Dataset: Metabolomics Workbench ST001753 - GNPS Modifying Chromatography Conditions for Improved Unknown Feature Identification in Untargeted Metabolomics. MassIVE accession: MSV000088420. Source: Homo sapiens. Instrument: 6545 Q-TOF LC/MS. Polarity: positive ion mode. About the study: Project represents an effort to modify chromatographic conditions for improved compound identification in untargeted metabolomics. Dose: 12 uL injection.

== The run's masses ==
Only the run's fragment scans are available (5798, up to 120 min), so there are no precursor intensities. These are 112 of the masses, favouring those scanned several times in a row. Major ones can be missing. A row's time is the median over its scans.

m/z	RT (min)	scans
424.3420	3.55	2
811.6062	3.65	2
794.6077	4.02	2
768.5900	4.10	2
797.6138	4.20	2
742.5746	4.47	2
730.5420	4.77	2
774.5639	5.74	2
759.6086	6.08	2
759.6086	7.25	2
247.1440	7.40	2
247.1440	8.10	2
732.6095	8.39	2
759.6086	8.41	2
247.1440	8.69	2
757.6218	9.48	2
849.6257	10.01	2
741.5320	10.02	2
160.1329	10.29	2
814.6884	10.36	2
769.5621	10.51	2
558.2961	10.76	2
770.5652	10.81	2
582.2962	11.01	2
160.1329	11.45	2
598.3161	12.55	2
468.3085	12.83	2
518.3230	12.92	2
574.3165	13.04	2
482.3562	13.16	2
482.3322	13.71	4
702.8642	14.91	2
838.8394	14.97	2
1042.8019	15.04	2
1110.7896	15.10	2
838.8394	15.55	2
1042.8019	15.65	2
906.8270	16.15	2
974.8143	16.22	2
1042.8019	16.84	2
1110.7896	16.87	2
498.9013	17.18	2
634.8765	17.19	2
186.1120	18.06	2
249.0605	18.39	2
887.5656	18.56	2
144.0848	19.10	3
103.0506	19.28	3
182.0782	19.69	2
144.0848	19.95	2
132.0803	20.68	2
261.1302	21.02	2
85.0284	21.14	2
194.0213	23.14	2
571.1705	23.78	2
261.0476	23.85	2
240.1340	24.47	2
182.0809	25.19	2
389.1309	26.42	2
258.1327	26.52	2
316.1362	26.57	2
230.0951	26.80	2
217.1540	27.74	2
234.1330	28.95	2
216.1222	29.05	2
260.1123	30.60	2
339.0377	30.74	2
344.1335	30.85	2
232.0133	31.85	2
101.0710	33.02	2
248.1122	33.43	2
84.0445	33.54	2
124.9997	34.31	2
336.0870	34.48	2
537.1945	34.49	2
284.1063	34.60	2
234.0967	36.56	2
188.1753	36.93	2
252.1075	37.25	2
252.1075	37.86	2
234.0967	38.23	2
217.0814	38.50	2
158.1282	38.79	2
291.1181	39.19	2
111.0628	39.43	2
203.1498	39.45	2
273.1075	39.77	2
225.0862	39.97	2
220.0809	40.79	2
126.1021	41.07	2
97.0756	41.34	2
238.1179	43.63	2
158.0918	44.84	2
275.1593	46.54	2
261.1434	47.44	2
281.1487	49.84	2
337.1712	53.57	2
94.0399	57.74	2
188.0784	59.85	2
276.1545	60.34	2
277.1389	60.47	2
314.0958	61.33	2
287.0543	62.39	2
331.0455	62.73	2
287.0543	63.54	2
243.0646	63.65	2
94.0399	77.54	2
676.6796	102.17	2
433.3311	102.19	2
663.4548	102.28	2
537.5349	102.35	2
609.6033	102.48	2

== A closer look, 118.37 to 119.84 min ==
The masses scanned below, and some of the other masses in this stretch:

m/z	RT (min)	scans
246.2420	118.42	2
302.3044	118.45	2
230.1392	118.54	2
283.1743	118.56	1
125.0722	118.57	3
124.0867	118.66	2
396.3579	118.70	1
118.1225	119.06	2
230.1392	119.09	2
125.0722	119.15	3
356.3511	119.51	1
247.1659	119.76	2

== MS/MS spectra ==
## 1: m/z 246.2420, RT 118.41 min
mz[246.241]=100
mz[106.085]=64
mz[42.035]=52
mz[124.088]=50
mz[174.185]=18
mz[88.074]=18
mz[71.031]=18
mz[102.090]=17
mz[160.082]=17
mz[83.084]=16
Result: C14H32NO2+; most likely C14H31NO2 as [M+H]+. No structure assigned.
Ranked candidates:
- 2-[decyl(2-hydroxyethyl)amino]ethanol, CCCCCCCCCCN(CCO)CCO as [M+H]+ (0.34)
- Myristic acid, CCCCCCCCCCCCCC(=O)O as [M+NH4]+ (0.10)
- other (0.56)
Assigned peaks:
- 42.035: C2H4N+
- 83.084: C6H11+
- 102.090: C5H12NO+ (loss of C9H20O)
- 106.085: C4H12NO2+ (loss of C10H20)
- 174.185: C10H24NO+ (loss of C4H8O)
- 246.241: precursor

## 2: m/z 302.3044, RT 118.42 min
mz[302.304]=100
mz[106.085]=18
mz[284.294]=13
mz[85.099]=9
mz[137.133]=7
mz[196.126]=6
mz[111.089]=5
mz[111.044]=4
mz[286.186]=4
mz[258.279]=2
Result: C18H40NO2+; most likely C18H39NO2 as [M+H]+. No structure assigned.
Ranked candidates:
- 2,2'-(Tetradecylimino)diethanol, CCCCCCCCCCCCCCN(CCO)CCO as [M+H]+ (0.25)
- Methyl heptadecanoate, CCCCCCCCCCCCCCCCC(=O)OC as [M+NH4]+ (0.05)
- other (0.70)
Assigned peaks:
- 106.085: C4H12NO2+ (loss of C14H28)
- 137.133: C10H17+
- 258.279: C16H36NO+ (loss of C2H4O)
- 284.294: C18H38NO+ (loss of H2O)
- 302.304: precursor

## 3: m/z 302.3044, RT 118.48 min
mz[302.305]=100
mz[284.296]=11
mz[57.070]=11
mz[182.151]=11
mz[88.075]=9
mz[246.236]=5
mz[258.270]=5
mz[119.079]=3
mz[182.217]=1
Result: The ion is C18H40NO2+.
Ranked candidates:
- 2,2'-(Tetradecylimino)diethanol, CCCCCCCCCCCCCCN(CCO)CCO as [M+H]+ (0.28)
- stearic acid, CCCCCCCCCCCCCCCCCC(=O)O as [M+NH4]+ (0.06)
- other (0.66)
Assigned peaks:
- 57.070: C4H9+
- 88.075: C4H10NO+
- 284.296: C18H38NO+ (loss of H2O)
- 302.305: precursor

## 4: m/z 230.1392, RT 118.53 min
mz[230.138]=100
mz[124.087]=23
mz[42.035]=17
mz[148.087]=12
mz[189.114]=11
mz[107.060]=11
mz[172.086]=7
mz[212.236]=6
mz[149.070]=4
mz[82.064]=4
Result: The ion is C12H16N5+. Likely class: Diazines.
Assigned peaks:
- 82.064: C5H8N+ (loss of C7H8N4)
- 107.060: C6H7N2+ (loss of C6H9N3)
- 124.087: C6H10N3+ (loss of C6H6N2)
- 148.087: C8H10N3+ (loss of C4H6N2)
- 149.070: C6H7N5+•
- 189.114: C10H13N4+ (loss of C2H3N)
- 230.138: precursor

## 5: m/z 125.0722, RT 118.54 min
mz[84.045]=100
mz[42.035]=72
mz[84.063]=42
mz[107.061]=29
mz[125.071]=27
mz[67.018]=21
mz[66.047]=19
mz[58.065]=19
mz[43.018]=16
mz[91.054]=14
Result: The ion is C6H9N2O+.
Assigned peaks:
- 43.018: C2H3O+ (loss of C4H6N2)
- 58.065: C3H8N+ (loss of C3HNO)
- 67.018: C4H3O+ (loss of C2H6N2)
- 84.045: C4H6NO+ (loss of C2H3N)
- 125.071: precursor

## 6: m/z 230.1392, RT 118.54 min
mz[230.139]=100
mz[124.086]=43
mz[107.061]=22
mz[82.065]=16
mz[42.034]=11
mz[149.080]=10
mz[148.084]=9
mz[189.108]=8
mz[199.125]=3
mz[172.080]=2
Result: The ion is C12H16N5+. Likely class: Diazines.
Assigned peaks:
- 42.034: C2H4N+ (loss of C10H12N4)
- 82.065: C5H8N+ (loss of C7H8N4)
- 107.061: C6H7N2+ (loss of C6H9N3)
- 124.086: C6H10N3+ (loss of C6H6N2)
- 230.139: precursor

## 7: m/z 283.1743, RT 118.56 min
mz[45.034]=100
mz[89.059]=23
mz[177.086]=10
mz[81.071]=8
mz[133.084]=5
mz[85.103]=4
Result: Hexaethylene glycol, OCCOCCOCCOCCOCCOCCO or a close isomer (C12H26O7, [M+H]+).
Ranked candidates for C12H26O7 [M+H]+:
- Hexaethylene glycol, OCCOCCOCCOCCOCCOCCO (0.48)
- other (0.52)
Assigned peaks:
- 45.034: C2H5O+
- 89.059: C4H9O2+ (loss of C8H18O5)

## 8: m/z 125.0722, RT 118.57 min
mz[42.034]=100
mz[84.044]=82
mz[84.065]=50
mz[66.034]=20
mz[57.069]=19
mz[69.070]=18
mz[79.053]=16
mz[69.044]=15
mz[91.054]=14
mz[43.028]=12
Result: The ion is C6H9N2O+.
Assigned peaks:
- 42.034: C2H4N+ (loss of C4H5NO)
- 57.069: C4H9+ (loss of C2N2O)
- 66.034: C4H4N+ (loss of C2H5NO)
- 69.044: C3H5N2+ (loss of C3H4O)
- 69.070: C5H9+ (loss of CN2O)
- 84.044: C4H6NO+ (loss of C2H3N)

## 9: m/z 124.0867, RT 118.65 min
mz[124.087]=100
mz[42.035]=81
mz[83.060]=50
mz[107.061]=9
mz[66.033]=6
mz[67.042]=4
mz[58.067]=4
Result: The ion is C6H10N3+.
Assigned peaks:
- 42.035: C2H4N+ (loss of C4H6N2)
- 66.033: C4H4N+ (loss of C2H6N2)
- 83.060: C4H7N2+ (loss of C2H3N)
- 107.061: C6H7N2+ (loss of NH3)
- 124.087: precursor

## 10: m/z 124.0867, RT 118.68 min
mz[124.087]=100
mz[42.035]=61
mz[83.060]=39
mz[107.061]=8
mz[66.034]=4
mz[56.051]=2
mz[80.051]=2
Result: The ion is C6H10N3+.
Assigned peaks:
- 42.035: C2H4N+ (loss of C4H6N2)
- 66.034: C4H4N+ (loss of C2H6N2)
- 83.060: C4H7N2+ (loss of C2H3N)
- 107.061: C6H7N2+ (loss of NH3)
- 124.087: precursor

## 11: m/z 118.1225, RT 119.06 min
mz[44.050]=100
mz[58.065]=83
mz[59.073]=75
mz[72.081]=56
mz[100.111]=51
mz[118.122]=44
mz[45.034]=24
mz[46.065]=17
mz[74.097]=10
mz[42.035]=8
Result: Level 3: C6H15NO | [M+H]+ | N,N-Diethylethanolamine or isomer | CCN(CC)CCO.
Assigned peaks:
- 44.050: C2H6N+ (loss of C4H10O)
- 45.034: C2H5O+ (loss of C4H11N)
- 46.065: C2H8N+ (loss of C4H8O)
- 58.065: C3H8N+ (loss of C3H8O)
- 72.081: C4H10N+ (loss of C2H6O)
- 74.097: C4H12N+ (loss of C2H4O)
- 100.111: C6H14N+ (loss of H2O)
- 118.122: precursor

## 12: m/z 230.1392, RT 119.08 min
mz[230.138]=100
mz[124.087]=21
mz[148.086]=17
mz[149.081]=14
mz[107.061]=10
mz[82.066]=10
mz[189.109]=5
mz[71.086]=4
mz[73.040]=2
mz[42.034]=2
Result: The ion is C12H16N5+. Likely class: Diazines.
Assigned peaks:
- 42.034: C2H4N+ (loss of C10H12N4)
- 71.086: C5H11+ (loss of C7H5N5)
- 107.061: C6H7N2+ (loss of C6H9N3)
- 124.087: C6H10N3+ (loss of C6H6N2)
- 149.081: C7H9N4+ (loss of C5H7N)
- 230.138: precursor

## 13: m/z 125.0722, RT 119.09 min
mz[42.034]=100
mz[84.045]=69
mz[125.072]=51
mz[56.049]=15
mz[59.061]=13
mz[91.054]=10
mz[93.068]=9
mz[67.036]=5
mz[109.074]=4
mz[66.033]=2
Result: The ion is C6H9N2O+.
Assigned peaks:
- 42.034: C2H4N+ (loss of C4H5NO)
- 56.049: C3H6N+ (loss of C3H3NO)
- 59.061: C2H7N2+ (loss of C4H2O)
- 84.045: C4H6NO+ (loss of C2H3N)
- 125.072: precursor

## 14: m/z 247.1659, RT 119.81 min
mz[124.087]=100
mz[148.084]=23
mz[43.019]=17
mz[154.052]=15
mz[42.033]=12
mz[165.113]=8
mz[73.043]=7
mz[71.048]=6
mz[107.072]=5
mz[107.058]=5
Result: Best ion formula, uncertain: C12H19N6+.
Assigned peaks:
- 42.033: C2H4N+
- 124.087: C6H10N3+ (loss of C6H9N3)
- 165.113: C8H13N4+ (loss of C4H6N2)

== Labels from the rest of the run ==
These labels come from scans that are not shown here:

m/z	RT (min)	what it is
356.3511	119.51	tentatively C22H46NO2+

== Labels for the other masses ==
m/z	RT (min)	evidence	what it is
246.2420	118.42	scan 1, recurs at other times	probably C14H31NO2 [M+H]+ (perhaps background, or a peak's tail)
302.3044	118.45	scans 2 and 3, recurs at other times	probably C18H39NO2 [M+H]+ (perhaps background, or a peak's tail)
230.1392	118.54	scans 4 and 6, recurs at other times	C12H16N5+ (perhaps background, or a peak's tail)
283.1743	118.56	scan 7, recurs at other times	Hexaethylene glycol or an isomer, C12H26O7 [M+H]+, usually a lab contaminant (perhaps background, or a peak's tail)
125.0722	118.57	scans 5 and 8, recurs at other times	C6H9N2O+ (perhaps background, or a peak's tail)
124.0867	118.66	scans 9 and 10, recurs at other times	C6H10N3+ (perhaps background, or a peak's tail)
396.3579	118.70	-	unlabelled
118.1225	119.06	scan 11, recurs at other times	tentatively N,N-Diethylethanolamine or an isomer, C6H15NO [M+H]+, usually a lab contaminant (perhaps background, or a peak's tail)
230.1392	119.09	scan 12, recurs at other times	C12H16N5+ (perhaps background, or a peak's tail)
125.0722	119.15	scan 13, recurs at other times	C6H9N2O+ (perhaps background, or a peak's tail)
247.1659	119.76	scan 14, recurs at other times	tentatively C12H19N6+ (perhaps background, or a peak's tail)